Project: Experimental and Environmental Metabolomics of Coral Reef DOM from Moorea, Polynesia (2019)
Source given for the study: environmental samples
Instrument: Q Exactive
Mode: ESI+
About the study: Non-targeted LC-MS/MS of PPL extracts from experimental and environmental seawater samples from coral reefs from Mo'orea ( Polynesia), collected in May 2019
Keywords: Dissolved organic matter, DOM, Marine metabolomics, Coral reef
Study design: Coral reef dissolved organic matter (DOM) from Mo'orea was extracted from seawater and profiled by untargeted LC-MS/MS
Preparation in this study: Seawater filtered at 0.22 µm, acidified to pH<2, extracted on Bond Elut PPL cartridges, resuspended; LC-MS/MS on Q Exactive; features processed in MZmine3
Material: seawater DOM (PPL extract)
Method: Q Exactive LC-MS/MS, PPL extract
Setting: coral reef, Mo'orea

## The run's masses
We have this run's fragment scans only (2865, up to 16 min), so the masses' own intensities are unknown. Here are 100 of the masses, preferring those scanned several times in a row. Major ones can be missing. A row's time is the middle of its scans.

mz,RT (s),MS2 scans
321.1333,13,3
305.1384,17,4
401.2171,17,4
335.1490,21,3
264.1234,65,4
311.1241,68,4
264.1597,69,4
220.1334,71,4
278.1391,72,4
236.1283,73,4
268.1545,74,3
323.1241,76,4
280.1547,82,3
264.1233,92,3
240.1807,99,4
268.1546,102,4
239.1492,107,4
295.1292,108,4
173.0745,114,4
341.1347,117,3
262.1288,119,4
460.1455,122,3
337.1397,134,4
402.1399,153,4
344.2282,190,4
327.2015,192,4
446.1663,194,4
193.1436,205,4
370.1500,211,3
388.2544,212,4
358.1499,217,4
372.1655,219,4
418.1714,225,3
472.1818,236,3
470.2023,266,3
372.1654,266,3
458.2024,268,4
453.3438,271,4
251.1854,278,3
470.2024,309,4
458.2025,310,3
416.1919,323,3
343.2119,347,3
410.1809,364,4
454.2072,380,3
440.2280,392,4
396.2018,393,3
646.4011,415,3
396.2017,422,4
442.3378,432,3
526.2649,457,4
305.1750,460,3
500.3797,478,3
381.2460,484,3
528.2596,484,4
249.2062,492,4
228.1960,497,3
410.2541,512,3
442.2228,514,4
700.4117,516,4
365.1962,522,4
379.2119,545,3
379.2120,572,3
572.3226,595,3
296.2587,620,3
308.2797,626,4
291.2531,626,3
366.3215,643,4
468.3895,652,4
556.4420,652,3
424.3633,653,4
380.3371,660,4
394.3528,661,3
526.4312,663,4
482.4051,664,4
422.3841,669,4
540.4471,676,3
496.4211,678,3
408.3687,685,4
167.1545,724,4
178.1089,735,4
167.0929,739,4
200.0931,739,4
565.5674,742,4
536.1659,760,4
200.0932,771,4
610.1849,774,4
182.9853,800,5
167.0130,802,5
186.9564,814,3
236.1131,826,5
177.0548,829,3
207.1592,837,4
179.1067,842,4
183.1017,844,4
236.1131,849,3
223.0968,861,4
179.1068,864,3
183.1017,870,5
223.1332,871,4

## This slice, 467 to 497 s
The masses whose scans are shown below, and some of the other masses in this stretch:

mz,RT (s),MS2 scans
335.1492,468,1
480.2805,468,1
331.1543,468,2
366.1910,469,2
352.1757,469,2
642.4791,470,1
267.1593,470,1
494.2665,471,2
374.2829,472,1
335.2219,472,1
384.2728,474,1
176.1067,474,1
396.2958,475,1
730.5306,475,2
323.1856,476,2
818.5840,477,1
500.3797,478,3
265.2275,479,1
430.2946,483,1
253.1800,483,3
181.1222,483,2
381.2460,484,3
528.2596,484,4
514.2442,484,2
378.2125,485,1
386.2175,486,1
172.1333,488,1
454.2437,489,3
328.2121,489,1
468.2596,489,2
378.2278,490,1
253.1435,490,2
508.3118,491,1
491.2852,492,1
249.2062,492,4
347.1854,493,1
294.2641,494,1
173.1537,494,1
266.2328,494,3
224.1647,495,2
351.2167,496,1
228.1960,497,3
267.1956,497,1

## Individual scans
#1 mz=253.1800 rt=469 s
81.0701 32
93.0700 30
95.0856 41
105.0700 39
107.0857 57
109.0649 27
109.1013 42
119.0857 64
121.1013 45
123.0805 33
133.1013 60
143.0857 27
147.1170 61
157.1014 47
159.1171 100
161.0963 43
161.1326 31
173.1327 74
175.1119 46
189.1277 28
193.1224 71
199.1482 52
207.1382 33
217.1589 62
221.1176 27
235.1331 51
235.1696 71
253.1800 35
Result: Ion C15H25O3+, likely [M+H]+ of C15H24O3; structure open.
Fragment ions: 81.0701: C6H9+; 93.0700: C7H9+; 95.0856: C7H11+; 105.0700: C8H9+; 107.0857: C8H11+; 109.0649: C7H9O+; 109.1013: C8H13+; 119.0857: C9H11+; 121.1013: C9H13+; 123.0805: C8H11O+; 133.1013: C10H13+; 147.1170: C11H15+; 157.1014: C12H13+; 159.1171: C12H15+; 161.1326: C12H17+ loss of C3H8O3; 173.1327: C13H17+; 175.1119: C12H15O+; 189.1277: C13H17O+; 193.1224: C12H17O2+ loss of C3H8O; 199.1482: C15H19+ loss of 3 H2O; 207.1382: C13H19O2+ loss of C2H6O; 217.1589: C15H21O+ loss of 2 H2O; 235.1696: C15H23O2+ loss of H2O; 253.1800: precursor

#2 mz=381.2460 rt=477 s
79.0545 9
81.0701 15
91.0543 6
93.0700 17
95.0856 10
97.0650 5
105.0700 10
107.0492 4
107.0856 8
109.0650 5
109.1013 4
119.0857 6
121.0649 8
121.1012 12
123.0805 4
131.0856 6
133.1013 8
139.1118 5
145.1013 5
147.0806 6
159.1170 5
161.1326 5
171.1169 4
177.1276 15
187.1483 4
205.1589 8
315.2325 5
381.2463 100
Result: Candidate ion formulas, none certain: C22H37O3S+ 0.57. Under C22H37O3S+: assigned ions: 315.2325 C21H31O2+, 205.1589 C14H21O+, 187.1483 C14H19+, 177.1276 C12H17O+, 171.1169 C13H15+, 161.1326 C12H17+, 159.1170 C12H15+, 147.0806 C10H11O+, 145.1013 C11H13+, 139.1118 C9H15O+, 133.1013 C10H13+, 131.0856 C10H11+, 123.0805 C8H11O+, 121.1012 C9H13+, 121.0649 C8H9O+, 119.0857 C9H11+, 109.1013 C8H13+, 109.0650 C7H9O+, 107.0856 C8H11+, 107.0492 C7H7O+, 105.0700 C8H9+, 97.0650 C6H9O+, 95.0856 C7H11+, 93.0700 C7H9+, 91.0543 C7H7+, 81.0701 C6H9+, 79.0545 C6H7+. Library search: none.

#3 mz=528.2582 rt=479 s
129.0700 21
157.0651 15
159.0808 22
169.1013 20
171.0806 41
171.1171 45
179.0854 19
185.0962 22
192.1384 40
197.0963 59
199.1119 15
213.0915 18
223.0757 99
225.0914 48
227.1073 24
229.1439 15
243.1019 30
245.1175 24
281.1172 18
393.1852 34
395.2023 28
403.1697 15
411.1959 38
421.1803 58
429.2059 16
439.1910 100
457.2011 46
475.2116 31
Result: The ion is C29H38NO8+.
Fragment ions: 129.0700: C10H9+; 157.0651: C11H9O+; 159.0808: C11H11O+; 169.1013: C13H13+; 171.0806: C12H11O+; 171.1171: C13H15+; 179.0854: C14H11+; 185.0962: C13H13O+; 192.1384: C12H18NO+; 197.0963: C14H13O+; 199.1119: C14H15O+; 213.0915: C14H13O2+; 223.0757: C15H11O2+; 225.0914: C15H13O2+; 227.1073: C15H15O2+; 229.1439: C12H21O4+; 243.1019: C15H15O3+; 245.1175: C15H17O3+; 281.1172: C18H17O3+; 393.1852: C28H25O2+; 411.1959: C28H27O3+; 429.2059: C28H29O4+; 439.1910: C29H27O4+; 457.2011: C29H29O5+; 475.2116: C29H31O6+ loss of 2 H2O + NH3

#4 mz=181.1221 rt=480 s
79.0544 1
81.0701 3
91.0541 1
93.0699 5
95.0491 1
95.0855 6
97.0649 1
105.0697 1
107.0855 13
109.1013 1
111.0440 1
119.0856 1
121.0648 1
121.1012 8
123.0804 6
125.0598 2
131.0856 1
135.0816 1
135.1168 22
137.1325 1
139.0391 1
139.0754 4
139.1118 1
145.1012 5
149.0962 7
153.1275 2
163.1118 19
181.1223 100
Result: C11H16O2, seen as [M+H]+. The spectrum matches Dihydroactinidiolide, CC1(C)CCCC2(C)OC(=O)C=C12 (MSI level 2). Class: Organoheterocyclic compounds / Benzofurans.
Fragment ions: 79.0544: C6H7+; 81.0701: C6H9+; 91.0541: C7H7+ loss of C4H10O2; 93.0699: C7H9+ loss of C4H8O2; 95.0855: C7H11+ loss of C4H6O2; 97.0649: C6H9O+ loss of C5H8O; 105.0697: C8H9+ loss of C3H8O2; 107.0855: C8H11+ loss of C3H6O2; 109.1013: C8H13+ loss of C3H4O2; 111.0440: C6H7O2+ loss of C5H10; 119.0856: C9H11+ loss of C2H6O2; 121.0648: C8H9O+ loss of C3H8O; 121.1012: C9H13+ loss of C2H4O2; 123.0804: C8H11O+ loss of C3H6O; 125.0598: C7H9O2+ loss of C4H8; 135.1168: C10H15+ loss of CH2O2; 137.1325: C10H17+ loss of CO2; 139.0754: C8H11O2+ loss of C3H6; 145.1012: C11H13+ loss of 2 H2O; 153.1275: C10H17O+ loss of CO; 163.1118: C11H15O+ loss of H2O; 181.1223: precursor

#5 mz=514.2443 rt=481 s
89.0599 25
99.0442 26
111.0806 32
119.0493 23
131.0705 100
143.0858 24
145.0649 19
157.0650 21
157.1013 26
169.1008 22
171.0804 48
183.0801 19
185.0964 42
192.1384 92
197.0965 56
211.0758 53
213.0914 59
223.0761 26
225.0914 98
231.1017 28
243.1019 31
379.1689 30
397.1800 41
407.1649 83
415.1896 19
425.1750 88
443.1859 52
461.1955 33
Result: The ion is C28H36NO8+.
Fragment ions: 99.0442: C5H7O2+; 111.0806: C7H11O+; 119.0493: C8H7O+; 131.0705: C6H11O3+; 143.0858: C11H11+; 145.0649: C10H9O+; 157.0650: C11H9O+; 157.1013: C12H13+; 169.1008: C13H13+; 171.0804: C12H11O+; 183.0801: C13H11O+; 185.0964: C13H13O+; 192.1384: C12H18NO+; 197.0965: C14H13O+; 211.0758: C14H11O2+; 213.0914: C14H13O2+; 223.0761: C15H11O2+; 225.0914: C15H13O2+; 231.1017: C14H15O3+; 243.1019: C15H15O3+; 379.1689: C27H23O2+; 397.1800: C27H25O3+; 415.1896: C27H27O4+; 425.1750: C28H25O4+; 443.1859: C28H27O5+; 461.1955: C28H29O6+ loss of 2 H2O + NH3

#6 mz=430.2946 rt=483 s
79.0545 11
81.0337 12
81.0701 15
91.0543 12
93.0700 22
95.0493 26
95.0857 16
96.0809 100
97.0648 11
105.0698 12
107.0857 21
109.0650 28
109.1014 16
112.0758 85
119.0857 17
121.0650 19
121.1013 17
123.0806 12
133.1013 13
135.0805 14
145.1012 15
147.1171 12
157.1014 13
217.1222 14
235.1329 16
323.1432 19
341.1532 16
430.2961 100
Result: The ion is C26H40NO4+.
Fragment ions: 79.0545: C6H7+; 81.0337: C5H5O+; 81.0701: C6H9+; 91.0543: C7H7+; 93.0700: C7H9+; 95.0493: C6H7O+; 95.0857: C7H11+; 96.0809: C6H10N+; 97.0648: C6H9O+; 105.0698: C8H9+; 107.0857: C8H11+; 109.0650: C7H9O+; 109.1014: C8H13+; 112.0758: C6H10NO+; 119.0857: C9H11+; 121.0650: C8H9O+; 121.1013: C9H13+; 123.0806: C8H11O+; 133.1013: C10H13+; 135.0805: C9H11O+; 145.1012: C11H13+; 147.1171: C11H15+; 157.1014: C12H13+; 217.1222: C14H17O2+; 235.1329: C14H19O3+; 430.2961: precursor

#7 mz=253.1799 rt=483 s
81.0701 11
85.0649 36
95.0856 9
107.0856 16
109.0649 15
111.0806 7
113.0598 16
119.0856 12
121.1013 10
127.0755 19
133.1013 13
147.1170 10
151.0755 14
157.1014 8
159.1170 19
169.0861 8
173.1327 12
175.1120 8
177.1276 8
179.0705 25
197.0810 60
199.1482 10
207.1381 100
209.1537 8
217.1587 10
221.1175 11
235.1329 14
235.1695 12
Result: Ion C15H25O3+, likely [M+H]+ of C15H24O3; structure open.
Fragment ions: 81.0701: C6H9+; 85.0649: C5H9O+; 95.0856: C7H11+; 107.0856: C8H11+; 109.0649: C7H9O+; 111.0806: C7H11O+; 113.0598: C6H9O2+; 119.0856: C9H11+; 121.1013: C9H13+; 127.0755: C7H11O2+; 133.1013: C10H13+; 147.1170: C11H15+; 151.0755: C9H11O2+; 157.1014: C12H13+; 159.1170: C12H15+; 169.0861: C9H13O3+ loss of C6H12; 173.1327: C13H17+; 175.1120: C12H15O+; 177.1276: C12H17O+ loss of C3H8O2; 199.1482: C15H19+ loss of 3 H2O; 207.1381: C13H19O2+ loss of C2H6O; 209.1537: C13H21O2+ loss of C2H4O; 217.1587: C15H21O+ loss of 2 H2O; 235.1695: C15H23O2+ loss of H2O

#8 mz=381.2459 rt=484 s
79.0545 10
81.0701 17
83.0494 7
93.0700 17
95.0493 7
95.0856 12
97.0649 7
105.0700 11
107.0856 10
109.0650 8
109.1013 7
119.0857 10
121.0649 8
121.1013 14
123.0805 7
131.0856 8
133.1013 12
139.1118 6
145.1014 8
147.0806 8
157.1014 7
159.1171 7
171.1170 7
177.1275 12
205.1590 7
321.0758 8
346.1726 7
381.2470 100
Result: By mass alone: 171.1170 C13H15+, 159.1171 C12H15+, 157.1014 C12H13+, 145.1014 C11H13+, 139.1118 C9H15O+, 133.1013 C10H13+, 131.0856 C10H11+, 123.0805 C8H11O+, 121.1013 C9H13+, 121.0649 C8H9O+, 119.0857 C9H11+, 109.1013 C8H13+, 109.0650 C7H9O+, 107.0856 C8H11+, 105.0700 C8H9+, 97.0649 C6H9O+, 95.0856 C7H11+, 95.0493 C6H7O+, 93.0700 C7H9+, 83.0494 C5H7O+, 81.0701 C6H9+, 79.0545 C6H7+. Candidate ion formulas, none certain: C22H37O3S+ 0.44. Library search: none.

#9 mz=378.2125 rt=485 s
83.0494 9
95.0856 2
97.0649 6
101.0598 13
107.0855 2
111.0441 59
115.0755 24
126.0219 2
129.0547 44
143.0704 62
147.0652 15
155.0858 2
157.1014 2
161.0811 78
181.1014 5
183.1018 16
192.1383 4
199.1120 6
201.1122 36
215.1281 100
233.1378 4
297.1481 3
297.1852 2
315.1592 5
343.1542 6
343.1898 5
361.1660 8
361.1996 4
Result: Ion C17H32NO8+, likely [M+NH4]+ of C17H28O8; structure open. Class: Carboxylic acids and derivatives.
Ranked candidates for C17H28O8 [M+NH4]+: COC(=O)CCCCC(=O)OCCCCOC(=O)CCCCC(=O)O (in silico), p=0.07; O=C(O)CCCCCC(=O)OCCCCOC(=O)CCCCC(=O)O (in silico), p=0.04; other, p=0.89
Fragment ions: 83.0494: C5H7O+; 97.0649: C6H9O+; 101.0598: C5H9O2+; 111.0441: C6H7O2+; 115.0755: C6H11O2+; 129.0547: C6H9O3+; 143.0704: C7H11O3+; 147.0652: C6H11O4+; 161.0811: C7H13O4+; 181.1014: C14H13+; 183.1018: C10H15O3+; 199.1120: C14H15O+; 201.1122: C10H17O4+; 215.1281: C11H19O4+

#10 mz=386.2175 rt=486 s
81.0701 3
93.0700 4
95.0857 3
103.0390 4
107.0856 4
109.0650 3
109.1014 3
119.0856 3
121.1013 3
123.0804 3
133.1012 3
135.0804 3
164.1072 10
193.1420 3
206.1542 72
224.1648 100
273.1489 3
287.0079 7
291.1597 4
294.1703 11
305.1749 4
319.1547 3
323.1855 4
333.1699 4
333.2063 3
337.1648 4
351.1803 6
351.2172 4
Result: Ion C19H32NO7+, likely [M+H]+ of C19H31NO7; structure open.
Fragment ions: 107.0856: C8H11+; 164.1072: C10H14NO+; 206.1542: C13H20NO+; 224.1648: C13H22NO2+; 294.1703: C16H24NO4+ loss of C3H8O3; 337.1648: C18H25O6+; 351.1803: C19H27O6+ loss of H2O + NH3

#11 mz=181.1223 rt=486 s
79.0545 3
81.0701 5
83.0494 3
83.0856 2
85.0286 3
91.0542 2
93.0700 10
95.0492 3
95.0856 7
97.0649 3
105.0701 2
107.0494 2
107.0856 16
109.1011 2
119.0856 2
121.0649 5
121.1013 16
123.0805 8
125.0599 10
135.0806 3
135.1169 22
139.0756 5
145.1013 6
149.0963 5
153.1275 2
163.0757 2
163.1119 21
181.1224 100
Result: Likely Dihydroactinidiolide, CC1(C)CCCC2(C)OC(=O)C=C12 (C11H16O2, [M+H]+). Class: Benzofurans.
Ranked candidates for C11H16O2 [M+H]+: Dihydroactinidiolide, CC1(C)CCCC2(C)OC(=O)C=C12, p=0.82; other, p=0.18
Fragment ions: 79.0545: C6H7+; 81.0701: C6H9+; 83.0494: C5H7O+ loss of C6H10O; 83.0856: C6H11+ loss of C5H6O2; 85.0286: C4H5O2+ loss of C7H12; 91.0542: C7H7+ loss of C4H10O2; 93.0700: C7H9+ loss of C4H8O2; 95.0492: C6H7O+ loss of C5H10O; 95.0856: C7H11+ loss of C4H6O2; 97.0649: C6H9O+ loss of C5H8O; 105.0701: C8H9+ loss of C3H8O2; 107.0494: C7H7O+ loss of C4H10O; 107.0856: C8H11+ loss of C3H6O2; 109.1011: C8H13+ loss of C3H4O2; 119.0856: C9H11+ loss of C2H6O2; 121.0649: C8H9O+ loss of C3H8O; 121.1013: C9H13+ loss of C2H4O2; 123.0805: C8H11O+ loss of C3H6O; 125.0599: C7H9O2+ loss of C4H8; 135.0806: C9H11O+ loss of C2H6O; 135.1169: C10H15+ loss of CH2O2; 139.0756: C8H11O2+ loss of C3H6; 145.1013: C11H13+ loss of 2 H2O; 149.0963: C10H13O+ loss of CH4O; 153.1275: C10H17O+ loss of CO; 163.1119: C11H15O+ loss of H2O; 181.1224: precursor

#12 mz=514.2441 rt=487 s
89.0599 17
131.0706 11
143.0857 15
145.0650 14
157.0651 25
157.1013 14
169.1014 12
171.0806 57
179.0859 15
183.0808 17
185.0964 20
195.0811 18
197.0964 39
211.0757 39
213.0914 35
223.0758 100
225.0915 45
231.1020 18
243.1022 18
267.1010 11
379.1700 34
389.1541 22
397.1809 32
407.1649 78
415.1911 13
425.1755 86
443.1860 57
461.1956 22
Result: Ion C28H36NO8+, likely [M+NH4]+ of C28H32O8; structure open.
Fragment ions: 131.0706: C6H11O3+; 143.0857: C11H11+; 145.0650: C10H9O+; 157.0651: C11H9O+; 157.1013: C12H13+; 169.1014: C13H13+; 171.0806: C12H11O+; 179.0859: C14H11+; 183.0808: C13H11O+; 185.0964: C13H13O+; 195.0811: C14H11O+; 197.0964: C14H13O+; 211.0757: C14H11O2+; 213.0914: C14H13O2+; 223.0758: C15H11O2+; 225.0915: C15H13O2+; 231.1020: C14H15O3+; 243.1022: C15H15O3+; 267.1010: C17H15O3+; 379.1700: C27H23O2+; 397.1809: C27H25O3+; 415.1911: C27H27O4+; 425.1755: C28H25O4+; 443.1860: C28H27O5+; 461.1956: C28H29O6+ loss of 2 H2O + NH3

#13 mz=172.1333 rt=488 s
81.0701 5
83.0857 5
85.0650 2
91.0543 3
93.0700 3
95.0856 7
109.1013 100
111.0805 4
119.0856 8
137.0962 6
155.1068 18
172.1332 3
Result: Ion C9H18NO2+, likely [M+NH4]+ of C9H14O2; structure open.
Fragment ions: 81.0701: C6H9+ loss of C3H9NO2; 83.0857: C6H11+ loss of C3H7NO2; 95.0856: C7H11+ loss of C2H7NO2; 109.1013: C8H13+ loss of CH5NO2; 119.0856: C9H11+ loss of 2 H2O + NH3; 137.0962: C9H13O+ loss of H2O + NH3; 155.1068: C9H15O2+ loss of NH3; 172.1332: precursor

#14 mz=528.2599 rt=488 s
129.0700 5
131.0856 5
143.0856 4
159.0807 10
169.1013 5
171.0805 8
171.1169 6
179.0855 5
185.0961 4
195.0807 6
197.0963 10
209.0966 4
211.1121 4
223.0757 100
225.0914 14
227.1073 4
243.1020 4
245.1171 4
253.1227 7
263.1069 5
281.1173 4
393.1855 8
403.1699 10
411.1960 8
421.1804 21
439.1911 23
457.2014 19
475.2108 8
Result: Ion C29H38NO8+, likely [M+NH4]+ of C29H34O8; structure open.
Fragment ions: 129.0700: C10H9+; 131.0856: C10H11+; 143.0856: C11H11+; 159.0807: C11H11O+; 169.1013: C13H13+; 171.0805: C12H11O+; 171.1169: C13H15+; 179.0855: C14H11+; 195.0807: C14H11O+; 197.0963: C14H13O+; 209.0966: C15H13O+; 223.0757: C15H11O2+; 225.0914: C15H13O2+; 227.1073: C15H15O2+; 243.1020: C15H15O3+; 245.1171: C15H17O3+; 253.1227: C17H17O2+; 263.1069: C18H15O2+; 281.1173: C18H17O3+; 393.1855: C28H25O2+; 411.1960: C28H27O3+; 439.1911: C29H27O4+; 457.2014: C29H29O5+; 475.2108: C29H31O6+ loss of 2 H2O + NH3

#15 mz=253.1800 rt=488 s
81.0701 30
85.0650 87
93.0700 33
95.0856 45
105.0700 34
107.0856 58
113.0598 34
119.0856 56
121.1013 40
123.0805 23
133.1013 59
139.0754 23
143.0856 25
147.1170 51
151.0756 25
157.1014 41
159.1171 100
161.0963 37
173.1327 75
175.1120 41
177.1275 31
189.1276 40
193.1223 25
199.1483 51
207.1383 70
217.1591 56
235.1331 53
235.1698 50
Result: Ion C15H25O3+, likely [M+H]+ of C15H24O3; structure open.
Fragment ions: 81.0701: C6H9+; 85.0650: C5H9O+; 93.0700: C7H9+; 95.0856: C7H11+; 105.0700: C8H9+; 107.0856: C8H11+; 113.0598: C6H9O2+; 119.0856: C9H11+; 121.1013: C9H13+; 123.0805: C8H11O+; 133.1013: C10H13+; 139.0754: C8H11O2+; 147.1170: C11H15+; 151.0756: C9H11O2+; 157.1014: C12H13+; 159.1171: C12H15+; 173.1327: C13H17+; 175.1120: C12H15O+; 177.1275: C12H17O+ loss of C3H8O2; 189.1276: C13H17O+; 193.1223: C12H17O2+ loss of C3H8O; 199.1483: C15H19+ loss of 3 H2O; 207.1383: C13H19O2+ loss of C2H6O; 217.1591: C15H21O+ loss of 2 H2O; 235.1698: C15H23O2+ loss of H2O

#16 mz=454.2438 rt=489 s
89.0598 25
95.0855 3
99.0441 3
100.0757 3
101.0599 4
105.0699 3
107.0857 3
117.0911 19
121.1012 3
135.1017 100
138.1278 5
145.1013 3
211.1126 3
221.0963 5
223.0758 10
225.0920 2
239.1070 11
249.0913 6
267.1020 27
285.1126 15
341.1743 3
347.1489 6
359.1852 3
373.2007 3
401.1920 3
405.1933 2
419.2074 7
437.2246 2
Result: Ion formula probably C23H36NO8+.
Fragment ions: 89.0598: C4H9O2+; 117.0911: C6H13O2+; 135.1017: C6H15O3+; 221.0963: C16H13O+; 223.0758: C15H11O2+; 239.1070: C16H15O2+; 249.0913: C17H13O2+; 419.2074: C23H31O7+ loss of H2O + NH3

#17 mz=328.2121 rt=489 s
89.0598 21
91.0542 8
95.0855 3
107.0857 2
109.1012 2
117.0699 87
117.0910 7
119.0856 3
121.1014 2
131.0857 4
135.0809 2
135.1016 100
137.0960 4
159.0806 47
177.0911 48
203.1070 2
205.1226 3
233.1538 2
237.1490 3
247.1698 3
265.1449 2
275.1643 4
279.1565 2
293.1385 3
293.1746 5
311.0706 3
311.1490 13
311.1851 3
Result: The ion is C17H30NO5+.
Fragment ions: 91.0542: C7H7+; 117.0699: C9H9+; 117.0910: C6H13O2+; 131.0857: C10H11+; 135.1016: C6H15O3+; 159.0806: C11H11O+; 177.0911: C11H13O2+; 293.1746: C17H25O4+ loss of H2O + NH3

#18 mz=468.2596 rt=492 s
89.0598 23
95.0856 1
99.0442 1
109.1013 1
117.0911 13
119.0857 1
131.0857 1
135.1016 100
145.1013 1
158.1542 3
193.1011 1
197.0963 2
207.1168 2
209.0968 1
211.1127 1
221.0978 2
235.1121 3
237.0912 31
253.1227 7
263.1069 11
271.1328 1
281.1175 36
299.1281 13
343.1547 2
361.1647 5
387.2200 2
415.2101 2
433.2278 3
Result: Ion C24H38NO8+, likely [M+NH4]+ of C24H34O8; structure open. This scan alone may not settle the call.
Fragment ions: 89.0598: C4H9O2+; 117.0911: C6H13O2+; 135.1016: C6H15O3+; 237.0912: C16H13O2+; 253.1227: C17H17O2+

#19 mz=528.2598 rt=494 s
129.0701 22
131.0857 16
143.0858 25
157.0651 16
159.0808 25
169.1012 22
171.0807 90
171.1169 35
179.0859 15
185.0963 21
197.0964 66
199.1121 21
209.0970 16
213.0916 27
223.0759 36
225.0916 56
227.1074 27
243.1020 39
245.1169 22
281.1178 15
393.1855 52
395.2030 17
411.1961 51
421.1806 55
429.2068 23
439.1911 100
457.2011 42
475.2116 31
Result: Ion C29H38NO8+, likely [M+NH4]+ of C29H34O8; structure open.
Fragment ions: 129.0701: C10H9+; 131.0857: C10H11+; 143.0858: C11H11+; 157.0651: C11H9O+; 159.0808: C11H11O+; 169.1012: C13H13+; 171.0807: C12H11O+; 171.1169: C13H15+; 179.0859: C14H11+; 185.0963: C13H13O+; 197.0964: C14H13O+; 199.1121: C14H15O+; 209.0970: C15H13O+; 213.0916: C14H13O2+; 223.0759: C15H11O2+; 225.0916: C15H13O2+; 227.1074: C15H15O2+; 243.1020: C15H15O3+; 245.1169: C15H17O3+; 281.1178: C18H17O3+; 393.1855: C28H25O2+; 411.1961: C28H27O3+; 429.2068: C28H29O4+; 439.1911: C29H27O4+; 457.2011: C29H29O5+; 475.2116: C29H31O6+ loss of 2 H2O + NH3

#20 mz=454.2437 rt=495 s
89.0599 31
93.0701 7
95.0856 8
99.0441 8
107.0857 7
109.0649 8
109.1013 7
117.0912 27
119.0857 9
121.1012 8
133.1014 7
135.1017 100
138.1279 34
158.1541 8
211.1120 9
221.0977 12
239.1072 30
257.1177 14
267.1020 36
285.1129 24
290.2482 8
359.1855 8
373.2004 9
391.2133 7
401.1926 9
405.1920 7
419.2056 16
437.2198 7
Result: Ion formula probably C23H36NO8+.
Fragment ions: 89.0599: C4H9O2+; 93.0701: C7H9+; 95.0856: C7H11+; 99.0441: C5H7O2+; 107.0857: C8H11+; 109.0649: C7H9O+; 109.1013: C8H13+; 117.0912: C6H13O2+; 119.0857: C9H11+; 121.1012: C9H13+; 133.1014: C10H13+; 135.1017: C6H15O3+; 158.1541: C9H20NO+; 211.1120: C15H15O+; 239.1072: C16H15O2+; 290.2482: C19H32NO+; 359.1855: C21H27O5+; 373.2004: C22H29O5+; 405.1920: C22H29O7+

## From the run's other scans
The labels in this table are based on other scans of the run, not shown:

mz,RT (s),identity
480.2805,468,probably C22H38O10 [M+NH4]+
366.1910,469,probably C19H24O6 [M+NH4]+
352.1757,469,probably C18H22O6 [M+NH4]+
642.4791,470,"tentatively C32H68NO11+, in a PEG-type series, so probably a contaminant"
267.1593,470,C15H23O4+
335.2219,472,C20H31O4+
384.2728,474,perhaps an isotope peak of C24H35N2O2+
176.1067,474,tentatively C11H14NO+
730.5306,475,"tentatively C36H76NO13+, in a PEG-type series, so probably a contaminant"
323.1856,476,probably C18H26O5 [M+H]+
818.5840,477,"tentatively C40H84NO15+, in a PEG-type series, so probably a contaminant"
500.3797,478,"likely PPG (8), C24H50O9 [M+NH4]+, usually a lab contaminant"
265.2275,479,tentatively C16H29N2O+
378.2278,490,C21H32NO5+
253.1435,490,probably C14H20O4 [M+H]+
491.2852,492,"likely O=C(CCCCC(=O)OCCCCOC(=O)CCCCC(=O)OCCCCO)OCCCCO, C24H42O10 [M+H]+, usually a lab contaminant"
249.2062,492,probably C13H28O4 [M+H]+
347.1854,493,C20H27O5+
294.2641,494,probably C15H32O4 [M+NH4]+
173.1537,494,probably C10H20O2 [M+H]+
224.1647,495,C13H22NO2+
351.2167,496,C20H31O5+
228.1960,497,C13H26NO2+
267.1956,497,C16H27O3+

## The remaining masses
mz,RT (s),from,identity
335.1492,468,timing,probably [M+H]+ of the molecule that gives 352.1757 (C18H22O6)
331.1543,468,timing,probably [M+H-H2O]+ of the molecule that gives 366.1910 (C19H24O6)
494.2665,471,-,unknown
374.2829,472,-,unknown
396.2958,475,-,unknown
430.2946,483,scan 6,C26H40NO4+
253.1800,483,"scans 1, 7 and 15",probably C15H24O3 [M+H]+
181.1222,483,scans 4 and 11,"putatively Dihydroactinidiolide, C11H16O2 [M+H]+"
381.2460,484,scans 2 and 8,unknown
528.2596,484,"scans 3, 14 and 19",probably C29H34O8 [M+NH4]+
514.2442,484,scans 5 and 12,probably C28H32O8 [M+NH4]+
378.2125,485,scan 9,probably C17H28O8 [M+NH4]+
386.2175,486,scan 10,probably C19H31NO7 [M+H]+
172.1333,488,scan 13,probably C9H14O2 [M+NH4]+
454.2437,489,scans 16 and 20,tentatively C23H36NO8+
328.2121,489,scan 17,C17H30NO5+
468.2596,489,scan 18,probably C24H34O8 [M+NH4]+
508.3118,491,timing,"probably [M+NH4]+ of the molecule that gives 491.2852 (C24H42O10), usually a lab contaminant"
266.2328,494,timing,probably [M+NH4]+ of the molecule that gives 249.2062 (C13H28O4)

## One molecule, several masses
- At 469 s, 2 masses probably come from one molecule, C19H24O6: 366.1910 [M+NH4]+ and 331.1543 [M+H-H2O]+.
- At 469 s, 2 masses probably come from one molecule, C18H22O6: 352.1757 [M+NH4]+ and 335.1492 [M+H]+.
- At 492 s, 2 masses probably come from one molecule, likely O=C(CCCCC(=O)OCCCCOC(=O)CCCCC(=O)OCCCCO)OCCCCO (C24H42O10), usually a lab contaminant: 491.2852 [M+H]+ and 508.3118 [M+NH4]+.
- At 492 s, 2 masses probably come from one molecule, C13H28O4: 249.2062 [M+H]+ and 266.2328 [M+NH4]+.